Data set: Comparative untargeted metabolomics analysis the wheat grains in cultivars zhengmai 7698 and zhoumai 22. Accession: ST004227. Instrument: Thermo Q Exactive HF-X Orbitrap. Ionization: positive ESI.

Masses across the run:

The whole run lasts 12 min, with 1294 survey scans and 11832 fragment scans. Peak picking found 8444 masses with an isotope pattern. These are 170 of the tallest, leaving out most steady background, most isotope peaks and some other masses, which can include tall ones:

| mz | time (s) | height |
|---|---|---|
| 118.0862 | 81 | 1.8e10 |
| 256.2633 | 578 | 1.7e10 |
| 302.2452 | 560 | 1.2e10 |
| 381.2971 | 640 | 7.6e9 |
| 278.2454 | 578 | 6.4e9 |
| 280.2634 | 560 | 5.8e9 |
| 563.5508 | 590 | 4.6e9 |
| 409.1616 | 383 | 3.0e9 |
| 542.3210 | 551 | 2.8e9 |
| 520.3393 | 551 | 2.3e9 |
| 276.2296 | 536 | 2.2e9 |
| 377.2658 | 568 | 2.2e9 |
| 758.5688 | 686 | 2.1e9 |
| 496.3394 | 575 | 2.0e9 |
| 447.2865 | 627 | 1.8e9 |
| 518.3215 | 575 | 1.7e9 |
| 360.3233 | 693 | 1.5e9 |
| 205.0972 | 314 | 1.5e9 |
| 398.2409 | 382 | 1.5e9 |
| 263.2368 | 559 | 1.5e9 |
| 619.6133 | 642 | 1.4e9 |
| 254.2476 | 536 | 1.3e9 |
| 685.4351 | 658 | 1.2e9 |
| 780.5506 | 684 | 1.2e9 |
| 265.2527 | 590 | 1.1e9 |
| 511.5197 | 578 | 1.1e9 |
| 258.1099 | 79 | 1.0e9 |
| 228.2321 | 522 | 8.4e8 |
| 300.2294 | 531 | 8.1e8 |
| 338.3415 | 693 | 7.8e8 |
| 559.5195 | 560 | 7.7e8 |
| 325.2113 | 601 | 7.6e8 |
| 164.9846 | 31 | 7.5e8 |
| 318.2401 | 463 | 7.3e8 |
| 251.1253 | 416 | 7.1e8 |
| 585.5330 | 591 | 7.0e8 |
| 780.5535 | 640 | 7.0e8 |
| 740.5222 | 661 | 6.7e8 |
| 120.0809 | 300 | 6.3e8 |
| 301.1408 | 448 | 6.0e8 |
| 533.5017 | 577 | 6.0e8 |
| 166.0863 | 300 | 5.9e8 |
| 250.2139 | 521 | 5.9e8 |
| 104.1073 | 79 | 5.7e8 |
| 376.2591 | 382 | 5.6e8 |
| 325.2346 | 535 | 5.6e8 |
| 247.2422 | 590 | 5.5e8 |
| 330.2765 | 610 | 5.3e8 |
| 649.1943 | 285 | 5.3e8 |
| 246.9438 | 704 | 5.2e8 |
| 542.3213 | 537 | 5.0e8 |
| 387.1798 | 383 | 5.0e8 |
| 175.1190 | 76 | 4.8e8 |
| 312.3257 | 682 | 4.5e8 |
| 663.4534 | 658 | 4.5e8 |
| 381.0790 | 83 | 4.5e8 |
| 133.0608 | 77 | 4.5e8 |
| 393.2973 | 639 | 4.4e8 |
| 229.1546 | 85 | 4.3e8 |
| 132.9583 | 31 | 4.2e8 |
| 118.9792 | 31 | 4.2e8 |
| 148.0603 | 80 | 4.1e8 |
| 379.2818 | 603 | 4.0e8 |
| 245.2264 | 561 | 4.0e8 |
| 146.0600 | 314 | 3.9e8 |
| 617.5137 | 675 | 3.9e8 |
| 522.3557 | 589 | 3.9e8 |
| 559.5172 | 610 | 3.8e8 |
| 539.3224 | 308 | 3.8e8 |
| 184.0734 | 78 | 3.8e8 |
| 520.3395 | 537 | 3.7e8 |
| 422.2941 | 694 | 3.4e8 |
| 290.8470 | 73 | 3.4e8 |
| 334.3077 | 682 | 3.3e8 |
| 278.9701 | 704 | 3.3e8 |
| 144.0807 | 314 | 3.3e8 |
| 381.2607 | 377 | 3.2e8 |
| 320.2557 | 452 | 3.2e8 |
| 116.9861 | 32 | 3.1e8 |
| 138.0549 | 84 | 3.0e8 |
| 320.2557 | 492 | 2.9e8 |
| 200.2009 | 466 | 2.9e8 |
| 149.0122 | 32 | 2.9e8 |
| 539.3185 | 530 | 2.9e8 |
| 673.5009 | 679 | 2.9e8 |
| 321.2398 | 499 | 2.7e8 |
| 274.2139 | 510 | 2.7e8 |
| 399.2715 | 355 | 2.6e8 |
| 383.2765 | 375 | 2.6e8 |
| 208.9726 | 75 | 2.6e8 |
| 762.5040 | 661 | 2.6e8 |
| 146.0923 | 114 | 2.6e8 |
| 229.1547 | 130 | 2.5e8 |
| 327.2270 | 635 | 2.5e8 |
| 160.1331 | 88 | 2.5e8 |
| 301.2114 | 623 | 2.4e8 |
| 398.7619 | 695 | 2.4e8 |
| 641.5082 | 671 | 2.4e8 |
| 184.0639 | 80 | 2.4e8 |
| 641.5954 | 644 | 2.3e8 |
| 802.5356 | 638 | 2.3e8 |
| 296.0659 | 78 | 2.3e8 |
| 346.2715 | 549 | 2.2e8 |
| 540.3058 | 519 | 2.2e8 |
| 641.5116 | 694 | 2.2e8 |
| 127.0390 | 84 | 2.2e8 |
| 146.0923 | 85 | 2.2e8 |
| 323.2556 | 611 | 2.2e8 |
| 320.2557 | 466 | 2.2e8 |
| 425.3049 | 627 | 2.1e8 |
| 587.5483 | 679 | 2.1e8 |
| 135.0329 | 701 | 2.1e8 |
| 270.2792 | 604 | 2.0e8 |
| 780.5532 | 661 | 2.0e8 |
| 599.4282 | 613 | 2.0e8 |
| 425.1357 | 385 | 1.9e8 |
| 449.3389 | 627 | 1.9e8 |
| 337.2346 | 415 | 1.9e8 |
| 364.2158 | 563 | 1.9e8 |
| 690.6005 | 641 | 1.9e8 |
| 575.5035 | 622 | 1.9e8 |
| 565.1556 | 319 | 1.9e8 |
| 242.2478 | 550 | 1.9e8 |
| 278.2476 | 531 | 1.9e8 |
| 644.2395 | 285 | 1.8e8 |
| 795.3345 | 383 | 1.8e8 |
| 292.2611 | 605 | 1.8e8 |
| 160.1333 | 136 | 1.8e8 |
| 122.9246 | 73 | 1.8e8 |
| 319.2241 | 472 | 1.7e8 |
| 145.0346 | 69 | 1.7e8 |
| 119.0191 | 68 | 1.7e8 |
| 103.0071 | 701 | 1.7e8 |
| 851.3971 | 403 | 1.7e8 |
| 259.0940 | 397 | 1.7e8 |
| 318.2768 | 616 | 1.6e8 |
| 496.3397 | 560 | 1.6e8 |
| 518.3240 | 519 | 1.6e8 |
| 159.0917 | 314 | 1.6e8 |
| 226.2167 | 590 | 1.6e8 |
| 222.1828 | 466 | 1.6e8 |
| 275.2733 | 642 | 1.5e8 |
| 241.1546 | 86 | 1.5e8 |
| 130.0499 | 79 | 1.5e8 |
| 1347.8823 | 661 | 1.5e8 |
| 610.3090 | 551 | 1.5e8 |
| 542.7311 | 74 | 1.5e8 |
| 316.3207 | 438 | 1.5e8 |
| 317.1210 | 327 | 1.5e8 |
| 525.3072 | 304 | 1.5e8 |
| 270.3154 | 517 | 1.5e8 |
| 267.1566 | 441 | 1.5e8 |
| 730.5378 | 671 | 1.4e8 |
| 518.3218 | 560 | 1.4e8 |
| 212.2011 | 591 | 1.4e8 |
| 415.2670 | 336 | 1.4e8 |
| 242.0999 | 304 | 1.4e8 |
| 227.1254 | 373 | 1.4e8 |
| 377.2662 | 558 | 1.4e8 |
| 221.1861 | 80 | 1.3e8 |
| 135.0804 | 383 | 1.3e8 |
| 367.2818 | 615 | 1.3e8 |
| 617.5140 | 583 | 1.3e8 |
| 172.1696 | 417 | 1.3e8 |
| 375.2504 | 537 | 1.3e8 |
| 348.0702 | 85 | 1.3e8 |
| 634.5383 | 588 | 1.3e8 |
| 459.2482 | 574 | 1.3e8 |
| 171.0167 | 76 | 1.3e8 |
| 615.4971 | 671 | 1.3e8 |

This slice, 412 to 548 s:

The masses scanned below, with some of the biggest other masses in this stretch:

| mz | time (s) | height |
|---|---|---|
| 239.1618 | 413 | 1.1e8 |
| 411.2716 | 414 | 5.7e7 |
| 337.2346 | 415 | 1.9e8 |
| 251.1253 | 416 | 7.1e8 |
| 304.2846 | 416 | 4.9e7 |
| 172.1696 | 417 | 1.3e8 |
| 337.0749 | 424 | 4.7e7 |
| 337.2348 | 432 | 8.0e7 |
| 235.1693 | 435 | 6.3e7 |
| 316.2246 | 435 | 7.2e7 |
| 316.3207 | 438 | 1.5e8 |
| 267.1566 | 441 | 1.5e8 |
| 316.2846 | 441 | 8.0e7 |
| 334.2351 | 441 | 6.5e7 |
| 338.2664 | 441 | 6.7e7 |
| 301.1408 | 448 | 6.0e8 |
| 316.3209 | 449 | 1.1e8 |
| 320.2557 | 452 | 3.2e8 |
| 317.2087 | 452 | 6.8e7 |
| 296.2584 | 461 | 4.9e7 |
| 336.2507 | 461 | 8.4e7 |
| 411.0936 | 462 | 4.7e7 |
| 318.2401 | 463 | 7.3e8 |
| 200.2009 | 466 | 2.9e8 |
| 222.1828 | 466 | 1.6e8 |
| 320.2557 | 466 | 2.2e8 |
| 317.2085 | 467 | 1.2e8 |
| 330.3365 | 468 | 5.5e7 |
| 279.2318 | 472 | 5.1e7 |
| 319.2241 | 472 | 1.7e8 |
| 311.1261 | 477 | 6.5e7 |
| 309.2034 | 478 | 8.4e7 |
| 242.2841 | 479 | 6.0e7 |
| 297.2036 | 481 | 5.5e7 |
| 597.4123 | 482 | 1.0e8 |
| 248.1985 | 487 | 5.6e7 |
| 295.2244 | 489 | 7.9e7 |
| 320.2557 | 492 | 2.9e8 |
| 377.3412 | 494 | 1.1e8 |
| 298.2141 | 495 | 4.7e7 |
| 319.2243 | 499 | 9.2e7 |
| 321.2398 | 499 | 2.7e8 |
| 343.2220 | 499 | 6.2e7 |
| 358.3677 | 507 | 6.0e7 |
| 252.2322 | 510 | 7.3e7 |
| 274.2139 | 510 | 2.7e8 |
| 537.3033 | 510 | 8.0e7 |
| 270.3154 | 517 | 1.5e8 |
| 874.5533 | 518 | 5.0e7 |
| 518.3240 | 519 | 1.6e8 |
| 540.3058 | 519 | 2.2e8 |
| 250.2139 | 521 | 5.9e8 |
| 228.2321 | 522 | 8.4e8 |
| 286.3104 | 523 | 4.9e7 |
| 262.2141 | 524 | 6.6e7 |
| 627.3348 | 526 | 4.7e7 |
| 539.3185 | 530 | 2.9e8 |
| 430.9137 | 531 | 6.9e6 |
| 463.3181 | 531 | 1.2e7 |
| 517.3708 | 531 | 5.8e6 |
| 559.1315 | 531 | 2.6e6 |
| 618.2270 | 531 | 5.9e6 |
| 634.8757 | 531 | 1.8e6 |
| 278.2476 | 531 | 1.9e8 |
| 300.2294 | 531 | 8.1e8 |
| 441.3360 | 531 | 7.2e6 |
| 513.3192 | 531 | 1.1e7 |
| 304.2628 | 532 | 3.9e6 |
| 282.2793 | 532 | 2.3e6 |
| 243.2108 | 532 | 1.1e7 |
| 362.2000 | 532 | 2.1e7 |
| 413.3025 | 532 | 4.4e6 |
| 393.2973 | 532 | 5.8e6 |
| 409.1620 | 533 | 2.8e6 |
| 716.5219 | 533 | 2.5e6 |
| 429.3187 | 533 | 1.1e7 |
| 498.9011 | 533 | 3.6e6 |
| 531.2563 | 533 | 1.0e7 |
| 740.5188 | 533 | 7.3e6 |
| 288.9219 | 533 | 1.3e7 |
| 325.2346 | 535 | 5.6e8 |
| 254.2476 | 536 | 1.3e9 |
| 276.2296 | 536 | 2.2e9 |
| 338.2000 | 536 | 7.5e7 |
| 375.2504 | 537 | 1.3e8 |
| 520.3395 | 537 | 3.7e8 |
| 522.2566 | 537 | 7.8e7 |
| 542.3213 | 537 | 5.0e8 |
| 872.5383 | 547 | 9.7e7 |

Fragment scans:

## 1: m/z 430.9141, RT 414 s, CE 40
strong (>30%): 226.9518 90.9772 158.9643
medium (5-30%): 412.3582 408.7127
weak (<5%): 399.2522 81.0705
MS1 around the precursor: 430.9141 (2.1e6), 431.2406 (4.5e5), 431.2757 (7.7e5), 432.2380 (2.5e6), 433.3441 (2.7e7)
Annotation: Reads as salt cluster ion.

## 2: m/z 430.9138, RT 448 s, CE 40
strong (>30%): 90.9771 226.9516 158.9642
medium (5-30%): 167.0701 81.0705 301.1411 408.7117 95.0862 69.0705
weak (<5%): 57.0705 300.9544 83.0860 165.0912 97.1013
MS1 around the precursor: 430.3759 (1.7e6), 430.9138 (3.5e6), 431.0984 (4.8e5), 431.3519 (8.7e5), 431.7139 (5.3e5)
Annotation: Reads as salt cluster ion. The spectrum may be mixed.

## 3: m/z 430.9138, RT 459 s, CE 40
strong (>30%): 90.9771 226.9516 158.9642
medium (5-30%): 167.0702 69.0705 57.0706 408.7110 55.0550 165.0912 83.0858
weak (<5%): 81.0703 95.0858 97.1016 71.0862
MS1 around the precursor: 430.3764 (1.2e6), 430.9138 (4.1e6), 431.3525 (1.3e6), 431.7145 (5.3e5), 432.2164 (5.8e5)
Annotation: Reads as salt cluster ion.

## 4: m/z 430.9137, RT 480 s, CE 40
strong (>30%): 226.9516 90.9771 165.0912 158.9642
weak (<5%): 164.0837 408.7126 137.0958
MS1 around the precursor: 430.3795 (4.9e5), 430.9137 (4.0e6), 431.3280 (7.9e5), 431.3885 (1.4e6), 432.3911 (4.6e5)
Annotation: Reads as salt cluster ion.

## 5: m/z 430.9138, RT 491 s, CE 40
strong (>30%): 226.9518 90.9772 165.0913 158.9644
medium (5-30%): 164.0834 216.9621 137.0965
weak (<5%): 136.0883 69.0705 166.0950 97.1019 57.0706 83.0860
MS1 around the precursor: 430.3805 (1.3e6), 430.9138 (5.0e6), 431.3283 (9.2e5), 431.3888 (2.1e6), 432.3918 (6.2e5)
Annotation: Reads as salt cluster ion.

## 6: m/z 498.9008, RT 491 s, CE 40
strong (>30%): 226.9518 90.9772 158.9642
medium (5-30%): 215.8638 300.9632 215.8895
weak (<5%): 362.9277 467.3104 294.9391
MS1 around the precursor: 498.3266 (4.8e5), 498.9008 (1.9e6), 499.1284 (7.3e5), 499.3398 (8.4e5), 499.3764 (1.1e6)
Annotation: Reads as salt cluster ion. The spectrum may be mixed.

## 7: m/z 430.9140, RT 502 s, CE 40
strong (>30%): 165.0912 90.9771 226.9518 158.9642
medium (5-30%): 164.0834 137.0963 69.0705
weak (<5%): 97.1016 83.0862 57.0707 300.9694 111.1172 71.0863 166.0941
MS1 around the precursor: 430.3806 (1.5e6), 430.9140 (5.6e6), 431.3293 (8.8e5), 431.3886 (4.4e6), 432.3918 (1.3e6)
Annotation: Reads as salt cluster ion. The spectrum may be mixed.

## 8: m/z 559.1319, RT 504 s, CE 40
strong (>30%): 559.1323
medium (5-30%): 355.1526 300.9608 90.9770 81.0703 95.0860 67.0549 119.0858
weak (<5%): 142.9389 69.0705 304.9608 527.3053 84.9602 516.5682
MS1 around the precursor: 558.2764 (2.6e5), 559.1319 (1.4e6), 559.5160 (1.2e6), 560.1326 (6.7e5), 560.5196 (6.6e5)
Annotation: Low-mass fragments fit 119.0858 C9H11+, 95.0860 C7H11+, 81.0703 C6H9+, 69.0705 C5H9+, 67.0549 C5H7+.

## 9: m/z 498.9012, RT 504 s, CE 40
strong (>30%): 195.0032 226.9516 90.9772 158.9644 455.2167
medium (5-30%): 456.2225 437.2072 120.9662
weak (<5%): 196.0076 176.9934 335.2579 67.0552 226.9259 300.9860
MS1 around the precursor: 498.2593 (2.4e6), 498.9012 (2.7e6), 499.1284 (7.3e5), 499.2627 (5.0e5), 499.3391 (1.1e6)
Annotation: Reads as salt cluster ion. This scan alone may not settle the call. The spectrum may be mixed.

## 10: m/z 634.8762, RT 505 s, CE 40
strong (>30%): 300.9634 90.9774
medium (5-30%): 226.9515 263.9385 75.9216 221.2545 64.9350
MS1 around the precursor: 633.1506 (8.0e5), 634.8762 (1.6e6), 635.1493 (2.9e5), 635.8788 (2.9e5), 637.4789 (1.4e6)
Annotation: Reads as salt cluster ion.

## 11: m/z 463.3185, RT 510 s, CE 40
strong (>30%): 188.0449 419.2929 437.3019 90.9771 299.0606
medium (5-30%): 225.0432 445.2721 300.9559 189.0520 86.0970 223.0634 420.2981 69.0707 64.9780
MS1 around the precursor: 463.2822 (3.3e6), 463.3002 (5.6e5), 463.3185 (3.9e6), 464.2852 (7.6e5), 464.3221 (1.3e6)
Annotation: Reads as siloxane background ion. This scan alone may not settle the call. The spectrum may be mixed.

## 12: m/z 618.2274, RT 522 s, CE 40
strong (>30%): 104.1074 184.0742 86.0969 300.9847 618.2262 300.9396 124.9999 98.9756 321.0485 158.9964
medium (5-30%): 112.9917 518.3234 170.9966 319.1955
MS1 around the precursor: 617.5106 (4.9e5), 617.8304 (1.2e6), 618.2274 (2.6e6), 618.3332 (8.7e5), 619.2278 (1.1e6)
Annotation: Low-mass fragments fit 104.1074 C5H14NO+, 86.0969 C5H12N+.

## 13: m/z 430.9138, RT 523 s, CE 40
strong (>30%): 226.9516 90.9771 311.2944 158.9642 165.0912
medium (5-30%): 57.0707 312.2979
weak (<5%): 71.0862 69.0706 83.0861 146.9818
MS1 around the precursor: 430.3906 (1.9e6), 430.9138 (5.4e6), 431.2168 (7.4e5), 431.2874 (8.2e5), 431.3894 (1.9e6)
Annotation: Reads as salt cluster ion.

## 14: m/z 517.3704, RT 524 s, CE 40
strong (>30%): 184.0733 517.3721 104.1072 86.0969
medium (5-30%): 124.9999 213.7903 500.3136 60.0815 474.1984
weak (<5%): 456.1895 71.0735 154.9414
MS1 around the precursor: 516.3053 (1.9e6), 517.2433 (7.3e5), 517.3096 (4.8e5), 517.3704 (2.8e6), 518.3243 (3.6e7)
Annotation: Low-mass fragments fit 104.1072 C5H14NO+, 86.0969 C5H12N+, 60.0815 C3H10N+.

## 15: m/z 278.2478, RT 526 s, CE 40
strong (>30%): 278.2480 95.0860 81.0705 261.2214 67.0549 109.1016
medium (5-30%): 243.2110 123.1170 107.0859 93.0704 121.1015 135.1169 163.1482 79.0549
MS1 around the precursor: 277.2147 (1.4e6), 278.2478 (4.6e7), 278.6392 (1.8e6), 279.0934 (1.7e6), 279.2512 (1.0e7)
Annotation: The ion is C18H32NO+.
Peak formulas, by exact mass:
- 67.0549: C5H7+
- 79.0549: C6H7+ loss of C12H25NO
- 81.0705: C6H9+ loss of C12H23NO
- 93.0704: C7H9+ loss of C11H23NO
- 95.0860: C7H11+ loss of C11H21NO
- 107.0859: C8H11+ loss of C10H21NO
- 109.1016: C8H13+ loss of C10H19NO
- 121.1015: C9H13+ loss of C9H19NO
- 123.1170: C9H15+ loss of C9H17NO
- 135.1169: C10H15+ loss of C8H17NO
- 163.1482: C12H19+ loss of C6H13NO
- 243.2110: C18H27+ loss of H2O + NH3
- 261.2214: C18H29O+ loss of NH3
- 278.2480: C18H32NO+ (precursor)

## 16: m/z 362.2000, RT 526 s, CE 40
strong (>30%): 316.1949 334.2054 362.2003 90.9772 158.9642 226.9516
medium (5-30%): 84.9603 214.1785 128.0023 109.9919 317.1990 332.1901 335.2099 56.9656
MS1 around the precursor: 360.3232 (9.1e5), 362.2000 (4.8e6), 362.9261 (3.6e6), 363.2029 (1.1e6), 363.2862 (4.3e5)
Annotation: Probably not a sample metabolite as such: calcium adduct ion, CaC16H35N2O2Cl+.

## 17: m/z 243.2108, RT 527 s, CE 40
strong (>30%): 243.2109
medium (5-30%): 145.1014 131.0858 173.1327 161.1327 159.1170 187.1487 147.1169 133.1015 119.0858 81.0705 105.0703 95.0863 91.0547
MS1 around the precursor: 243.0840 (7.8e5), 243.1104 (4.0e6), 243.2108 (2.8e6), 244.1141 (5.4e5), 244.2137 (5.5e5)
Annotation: Appears at about the same time as scan 15, which has this ion among its fragments, so it may be a piece broken off in the ion source. Going by this scan only: The ion is C18H27+.
Peak formulas, by exact mass:
- 81.0705: C6H9+ loss of C12H18
- 91.0547: C7H7+ loss of C11H20
- 95.0863: C7H11+ loss of C11H16
- 105.0703: C8H9+ loss of C10H18
- 119.0858: C9H11+ loss of C9H16
- 131.0858: C10H11+ loss of C8H16
- 133.1015: C10H13+ loss of C8H14
- 145.1014: C11H13+ loss of C7H14
- 147.1169: C11H15+ loss of C7H12
- 159.1170: C12H15+ loss of C6H12
- 161.1327: C12H17+ loss of C6H10
- 173.1327: C13H17+ loss of C5H10
- 187.1487: C14H19+ loss of C4H8
- 243.2109: C18H27+ (precursor)

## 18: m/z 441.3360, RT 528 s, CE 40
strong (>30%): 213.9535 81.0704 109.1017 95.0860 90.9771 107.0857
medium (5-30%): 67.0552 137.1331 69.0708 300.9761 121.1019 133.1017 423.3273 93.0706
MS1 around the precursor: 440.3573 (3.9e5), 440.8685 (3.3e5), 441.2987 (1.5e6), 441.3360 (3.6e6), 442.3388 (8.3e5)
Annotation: The ion is C29H45O3+.
Peak formulas, by exact mass:
- 67.0552: C5H7+
- 69.0708: C5H9+
- 81.0704: C6H9+
- 93.0706: C7H9+
- 95.0860: C7H11+
- 107.0857: C8H11+
- 109.1017: C8H13+
- 121.1019: C9H13+
- 133.1017: C10H13+
- 137.1331: C10H17+
- 423.3273: C29H43O2+ loss of H2O

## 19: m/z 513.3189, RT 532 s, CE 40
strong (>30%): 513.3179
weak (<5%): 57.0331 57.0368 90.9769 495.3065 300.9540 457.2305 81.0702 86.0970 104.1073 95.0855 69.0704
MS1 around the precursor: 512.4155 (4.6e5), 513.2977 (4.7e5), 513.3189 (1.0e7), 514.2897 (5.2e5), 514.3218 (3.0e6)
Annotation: Low-mass fragments fit 104.1073 C5H14NO+, 95.0855 C7H11+, 86.0970 C5H12N+, 81.0702 C6H9+, 69.0704 C5H9+, 57.0331 C3H5O+.

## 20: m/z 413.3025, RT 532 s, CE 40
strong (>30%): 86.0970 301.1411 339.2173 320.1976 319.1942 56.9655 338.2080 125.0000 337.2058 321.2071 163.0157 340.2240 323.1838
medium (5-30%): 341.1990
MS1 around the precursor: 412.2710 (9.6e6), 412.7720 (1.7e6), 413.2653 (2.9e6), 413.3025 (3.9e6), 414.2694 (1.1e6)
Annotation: Low-mass fragments fit 86.0970 C5H12N+. The spectrum may be mixed.

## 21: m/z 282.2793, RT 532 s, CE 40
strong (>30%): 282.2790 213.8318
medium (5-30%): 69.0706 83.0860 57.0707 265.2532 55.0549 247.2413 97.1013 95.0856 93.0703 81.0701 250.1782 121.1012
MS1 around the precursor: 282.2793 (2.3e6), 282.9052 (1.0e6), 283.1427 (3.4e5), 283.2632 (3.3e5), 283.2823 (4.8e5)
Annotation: The ion is C18H36NO+. Class: Fatty Acyls.
Peak formulas, by exact mass:
- 55.0549: C4H7+
- 57.0707: C4H9+
- 69.0706: C5H9+
- 81.0701: C6H9+
- 83.0860: C6H11+ loss of C12H25NO
- 93.0703: C7H9+
- 95.0856: C7H11+ loss of C11H25NO
- 97.1013: C7H13+ loss of C11H23NO
- 121.1012: C9H13+
- 265.2532: C18H33O+ loss of NH3
- 282.2790: C18H36NO+ (precursor)

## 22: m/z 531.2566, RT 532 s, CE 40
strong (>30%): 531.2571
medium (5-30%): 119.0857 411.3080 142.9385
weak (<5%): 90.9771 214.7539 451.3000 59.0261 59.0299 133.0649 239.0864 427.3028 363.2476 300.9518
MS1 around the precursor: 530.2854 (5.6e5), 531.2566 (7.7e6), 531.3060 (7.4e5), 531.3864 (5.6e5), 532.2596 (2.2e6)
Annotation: Mass differences fit SO3 to 451.3000. Low-mass fragments fit 119.0857 C9H11+.

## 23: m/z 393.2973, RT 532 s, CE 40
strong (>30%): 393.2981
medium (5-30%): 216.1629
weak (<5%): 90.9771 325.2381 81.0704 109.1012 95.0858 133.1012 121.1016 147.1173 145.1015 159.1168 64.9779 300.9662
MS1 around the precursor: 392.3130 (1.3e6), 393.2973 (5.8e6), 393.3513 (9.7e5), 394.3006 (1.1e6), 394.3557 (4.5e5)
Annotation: Low-mass fragments fit 159.1168 C12H15+, 147.1173 C11H15+, 145.1015 C11H13+, 133.1012 C10H13+, 121.1016 C9H13+, 109.1012 C8H13+, 95.0858 C7H11+, 81.0704 C6H9+.

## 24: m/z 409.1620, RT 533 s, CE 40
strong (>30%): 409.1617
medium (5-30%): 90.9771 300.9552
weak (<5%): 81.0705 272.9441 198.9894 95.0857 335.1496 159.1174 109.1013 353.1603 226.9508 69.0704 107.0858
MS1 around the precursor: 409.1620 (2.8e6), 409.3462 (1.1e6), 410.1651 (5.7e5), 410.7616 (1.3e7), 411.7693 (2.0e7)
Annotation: Low-mass fragments fit 159.1174 C12H15+, 109.1013 C8H13+, 107.0858 C8H11+, 95.0857 C7H11+, 81.0705 C6H9+, 69.0704 C5H9+.

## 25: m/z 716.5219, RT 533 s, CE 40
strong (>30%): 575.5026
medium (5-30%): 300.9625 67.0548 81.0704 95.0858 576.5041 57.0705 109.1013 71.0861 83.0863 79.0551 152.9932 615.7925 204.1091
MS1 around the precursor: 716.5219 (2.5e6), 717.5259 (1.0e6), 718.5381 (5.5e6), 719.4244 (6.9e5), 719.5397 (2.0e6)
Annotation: [M+H]+ of PE 34:2, C39H74NO8P (rule-based lipid annotation).
Peak formulas, by exact mass:
- 57.0705: C4H9+
- 67.0548: C5H7+
- 71.0861: C5H11+
- 79.0551: C6H7+
- 81.0704: C6H9+
- 83.0863: C6H11+
- 95.0858: C7H11+
- 109.1013: C8H13+
- 575.5026: C37H67O4+ loss of C2H8NO4P

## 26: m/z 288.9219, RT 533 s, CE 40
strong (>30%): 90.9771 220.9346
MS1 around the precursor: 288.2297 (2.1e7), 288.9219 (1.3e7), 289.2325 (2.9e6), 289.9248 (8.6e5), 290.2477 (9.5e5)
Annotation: Reads as inorganic or metal-containing ion. This scan alone may not settle the call. The spectrum may be mixed.

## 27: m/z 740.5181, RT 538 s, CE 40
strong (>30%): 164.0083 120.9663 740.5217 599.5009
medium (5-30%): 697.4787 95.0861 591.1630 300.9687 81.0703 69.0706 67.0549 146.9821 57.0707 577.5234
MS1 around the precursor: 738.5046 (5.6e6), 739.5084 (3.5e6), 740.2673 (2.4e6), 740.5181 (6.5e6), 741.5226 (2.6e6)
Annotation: C39H76NNaO8P+; most likely C39H76NO8P as [M+Na]+. No structure assigned.
Peak formulas, by exact mass:
- 57.0707: C4H9+
- 67.0549: C5H7+
- 69.0706: C5H9+
- 81.0703: C6H9+
- 95.0861: C7H11+
- 146.9821: C2H5NaO4P+
- 164.0083: C2H8NNaO4P+
- 599.5009: C37H68NaO4+ loss of C2H8NO4P
- 697.4787: C37H71NaO8P+ loss of C2H5N
- 740.5217: C39H76NNaO8P+ (precursor)

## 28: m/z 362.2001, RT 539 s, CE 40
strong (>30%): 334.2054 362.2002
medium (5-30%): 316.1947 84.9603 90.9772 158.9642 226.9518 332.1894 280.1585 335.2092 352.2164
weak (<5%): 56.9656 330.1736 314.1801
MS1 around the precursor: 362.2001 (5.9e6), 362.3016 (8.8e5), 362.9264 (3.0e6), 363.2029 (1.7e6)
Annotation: Probably not a sample metabolite as such: calcium adduct ion, CaC16H35N2O2Cl+.

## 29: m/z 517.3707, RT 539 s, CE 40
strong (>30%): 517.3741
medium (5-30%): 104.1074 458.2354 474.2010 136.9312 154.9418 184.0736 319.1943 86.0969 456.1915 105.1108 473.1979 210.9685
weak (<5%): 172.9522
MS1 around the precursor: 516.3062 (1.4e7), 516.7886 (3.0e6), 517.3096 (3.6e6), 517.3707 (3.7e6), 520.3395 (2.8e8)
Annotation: Low-mass fragments fit 104.1074 C5H14NO+, 86.0969 C5H12N+. The spectrum may be mixed.

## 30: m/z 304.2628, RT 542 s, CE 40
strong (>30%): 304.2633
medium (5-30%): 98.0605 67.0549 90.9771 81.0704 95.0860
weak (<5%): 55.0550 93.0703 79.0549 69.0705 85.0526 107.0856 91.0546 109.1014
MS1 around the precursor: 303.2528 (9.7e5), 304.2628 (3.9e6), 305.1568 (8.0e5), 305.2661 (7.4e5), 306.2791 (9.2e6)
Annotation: Tentative composition C20H34NO+.
Chance of each structure for C20H33NO [M+H]+:
- CCC=CCC=CCC=CCCCCCCCC1=NCCO1 (in silico) 12%
- something else 88%
Peak formulas, by exact mass:
- 55.0550: C4H7+
- 67.0549: C5H7+
- 69.0705: C5H9+
- 79.0549: C6H7+
- 81.0704: C6H9+
- 91.0546: C7H7+
- 93.0703: C7H9+
- 95.0860: C7H11+
- 98.0605: C5H8NO+
- 107.0856: C8H11+ loss of C12H23NO
- 109.1014: C8H13+ loss of C12H21NO
- 304.2633: C20H34NO+ (precursor)

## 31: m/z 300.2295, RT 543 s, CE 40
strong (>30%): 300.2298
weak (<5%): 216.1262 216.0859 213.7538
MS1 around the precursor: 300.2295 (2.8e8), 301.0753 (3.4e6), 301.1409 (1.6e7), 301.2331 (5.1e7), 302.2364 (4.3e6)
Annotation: The ion is C18H31NNaO+. This ion alone may not settle the call.

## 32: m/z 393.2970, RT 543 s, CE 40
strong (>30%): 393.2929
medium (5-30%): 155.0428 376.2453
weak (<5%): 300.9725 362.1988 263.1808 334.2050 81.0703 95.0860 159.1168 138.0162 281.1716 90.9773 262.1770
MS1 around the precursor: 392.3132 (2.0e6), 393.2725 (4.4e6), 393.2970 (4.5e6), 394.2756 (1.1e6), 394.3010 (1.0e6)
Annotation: Low-mass fragments fit 159.1168 C12H15+, 95.0860 C7H11+, 81.0703 C6H9+. The spectrum may be mixed.

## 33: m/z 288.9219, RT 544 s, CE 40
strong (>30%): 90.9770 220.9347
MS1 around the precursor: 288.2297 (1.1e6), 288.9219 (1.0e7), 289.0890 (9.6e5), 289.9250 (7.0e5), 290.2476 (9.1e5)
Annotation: Reads as inorganic or metal-containing ion. This scan alone may not settle the call.

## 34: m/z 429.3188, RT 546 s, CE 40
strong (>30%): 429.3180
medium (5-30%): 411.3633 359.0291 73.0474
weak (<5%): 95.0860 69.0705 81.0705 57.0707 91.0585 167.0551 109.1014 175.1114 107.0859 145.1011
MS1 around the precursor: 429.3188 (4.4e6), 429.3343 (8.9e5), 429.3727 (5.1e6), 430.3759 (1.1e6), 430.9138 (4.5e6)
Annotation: Reads as siloxane background ion. This scan alone may not settle the call. The spectrum may be mixed.

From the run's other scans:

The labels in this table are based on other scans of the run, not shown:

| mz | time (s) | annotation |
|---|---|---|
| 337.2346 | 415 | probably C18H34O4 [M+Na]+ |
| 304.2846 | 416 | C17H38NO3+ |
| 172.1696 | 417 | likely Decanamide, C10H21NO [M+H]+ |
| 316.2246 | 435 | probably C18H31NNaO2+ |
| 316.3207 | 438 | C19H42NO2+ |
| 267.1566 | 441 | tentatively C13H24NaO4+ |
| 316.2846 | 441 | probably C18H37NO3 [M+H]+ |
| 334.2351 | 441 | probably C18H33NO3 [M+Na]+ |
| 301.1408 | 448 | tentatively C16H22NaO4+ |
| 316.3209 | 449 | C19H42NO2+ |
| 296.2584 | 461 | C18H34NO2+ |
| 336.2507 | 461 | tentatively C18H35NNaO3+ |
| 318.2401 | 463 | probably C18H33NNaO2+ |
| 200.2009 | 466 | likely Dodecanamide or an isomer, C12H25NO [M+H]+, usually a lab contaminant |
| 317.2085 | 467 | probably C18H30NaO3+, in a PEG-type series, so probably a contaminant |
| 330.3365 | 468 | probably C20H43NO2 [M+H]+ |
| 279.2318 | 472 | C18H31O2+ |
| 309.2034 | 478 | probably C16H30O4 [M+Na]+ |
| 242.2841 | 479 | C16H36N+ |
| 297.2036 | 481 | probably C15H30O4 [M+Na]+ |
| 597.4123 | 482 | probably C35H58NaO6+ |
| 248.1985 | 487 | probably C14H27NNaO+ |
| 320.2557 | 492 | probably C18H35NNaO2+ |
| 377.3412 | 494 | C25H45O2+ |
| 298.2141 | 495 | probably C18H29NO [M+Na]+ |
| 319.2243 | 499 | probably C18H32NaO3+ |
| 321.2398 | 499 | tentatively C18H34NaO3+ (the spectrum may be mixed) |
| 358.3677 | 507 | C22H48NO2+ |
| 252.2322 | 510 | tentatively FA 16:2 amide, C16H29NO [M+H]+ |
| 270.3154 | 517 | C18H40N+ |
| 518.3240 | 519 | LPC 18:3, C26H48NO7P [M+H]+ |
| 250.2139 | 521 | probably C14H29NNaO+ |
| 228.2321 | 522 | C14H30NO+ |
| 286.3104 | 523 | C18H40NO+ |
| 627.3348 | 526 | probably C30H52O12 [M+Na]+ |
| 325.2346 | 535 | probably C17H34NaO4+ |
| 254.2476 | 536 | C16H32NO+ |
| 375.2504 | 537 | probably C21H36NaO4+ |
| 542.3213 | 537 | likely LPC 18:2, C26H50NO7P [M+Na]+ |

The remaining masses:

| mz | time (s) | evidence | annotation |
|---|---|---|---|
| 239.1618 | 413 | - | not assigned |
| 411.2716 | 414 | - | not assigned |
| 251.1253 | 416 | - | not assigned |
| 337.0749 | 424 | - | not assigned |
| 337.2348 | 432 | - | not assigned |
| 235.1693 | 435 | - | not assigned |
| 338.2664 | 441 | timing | probably [M+Na]+ of the molecule that gives 316.2846 (C18H37NO3) |
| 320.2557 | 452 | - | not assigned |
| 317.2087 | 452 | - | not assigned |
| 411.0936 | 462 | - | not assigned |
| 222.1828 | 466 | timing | probably [M+Na]+ of the molecule that gives 200.2009 (likely Dodecanamide or an isomer), usually a lab contaminant |
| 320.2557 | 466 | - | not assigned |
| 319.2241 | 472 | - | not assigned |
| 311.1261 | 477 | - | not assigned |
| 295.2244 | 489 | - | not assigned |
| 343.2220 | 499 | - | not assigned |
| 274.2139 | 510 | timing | probably [M+Na]+ of the molecule that gives 252.2322 (tentatively FA 16:2 amide) |
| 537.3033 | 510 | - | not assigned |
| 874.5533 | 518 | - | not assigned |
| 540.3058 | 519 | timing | probably [M+Na]+ of the molecule that gives 518.3240 (LPC 18:3) |
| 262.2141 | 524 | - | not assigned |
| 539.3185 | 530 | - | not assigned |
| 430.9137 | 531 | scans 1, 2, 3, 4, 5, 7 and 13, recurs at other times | probably a salt cluster ion (perhaps background, or a peak's tail) |
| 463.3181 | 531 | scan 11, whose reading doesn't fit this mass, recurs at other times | not assigned (perhaps background, or a peak's tail) |
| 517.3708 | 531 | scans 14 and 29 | not assigned |
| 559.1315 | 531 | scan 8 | not assigned |
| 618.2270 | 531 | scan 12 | not assigned |
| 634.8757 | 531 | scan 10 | probably a salt cluster ion |
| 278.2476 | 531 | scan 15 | C18H32NO+ |
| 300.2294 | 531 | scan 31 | probably C18H31NNaO+ |
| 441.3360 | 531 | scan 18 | C29H45O3+ |
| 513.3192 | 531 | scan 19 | not assigned |
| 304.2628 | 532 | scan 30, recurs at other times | tentatively C20H34NO+ (perhaps background, or a peak's tail) |
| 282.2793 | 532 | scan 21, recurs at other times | C18H36NO+ (perhaps background, or a peak's tail) |
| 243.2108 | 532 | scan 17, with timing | C18H27+, probably an in-source fragment of the molecule that gives 278.2476 (C18H32NO+) |
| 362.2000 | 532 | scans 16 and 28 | probably a calcium adduct ion |
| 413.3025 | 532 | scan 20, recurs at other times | not assigned (perhaps background, or a peak's tail) |
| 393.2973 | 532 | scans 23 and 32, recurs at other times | not assigned (perhaps background, or a peak's tail) |
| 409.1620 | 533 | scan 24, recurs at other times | not assigned (perhaps background, or a peak's tail) |
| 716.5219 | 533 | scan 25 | PE 34:2, C39H74NO8P [M+H]+ |
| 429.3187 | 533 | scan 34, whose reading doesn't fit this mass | not assigned |
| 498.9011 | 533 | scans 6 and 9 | probably a salt cluster ion |
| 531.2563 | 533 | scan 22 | not assigned |
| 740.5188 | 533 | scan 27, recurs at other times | probably C39H76NO8P [M+Na]+ (perhaps background, or a peak's tail) |
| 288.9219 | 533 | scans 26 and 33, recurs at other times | probably an inorganic or metal-containing ion (perhaps background, or a peak's tail) |
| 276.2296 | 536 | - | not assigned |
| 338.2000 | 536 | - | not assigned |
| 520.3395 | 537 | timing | probably [M+H]+ of the molecule that gives 542.3213 (likely LPC 18:2) |
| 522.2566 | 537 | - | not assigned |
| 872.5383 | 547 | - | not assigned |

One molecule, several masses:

- At 441 s, 2 masses probably come from one molecule, C18H37NO3: 316.2846 [M+H]+ and 338.2664 [M+Na]+.
- At 466 s, 2 masses probably come from one molecule, likely Dodecanamide or an isomer (C12H25NO), usually a lab contaminant: 200.2009 [M+H]+ and 222.1828 [M+Na]+.
- At 510 s, 2 masses probably come from one molecule, tentatively FA 16:2 amide (C16H29NO): 252.2322 [M+H]+ and 274.2139 [M+Na]+.
- At 519 s, 2 masses probably come from one molecule, LPC 18:3 (C26H48NO7P): 518.3240 [M+H]+ and 540.3058 [M+Na]+.
- At 537 s, 2 masses probably come from one molecule, likely LPC 18:2 (C26H50NO7P): 542.3213 [M+Na]+ and 520.3395 [M+H]+.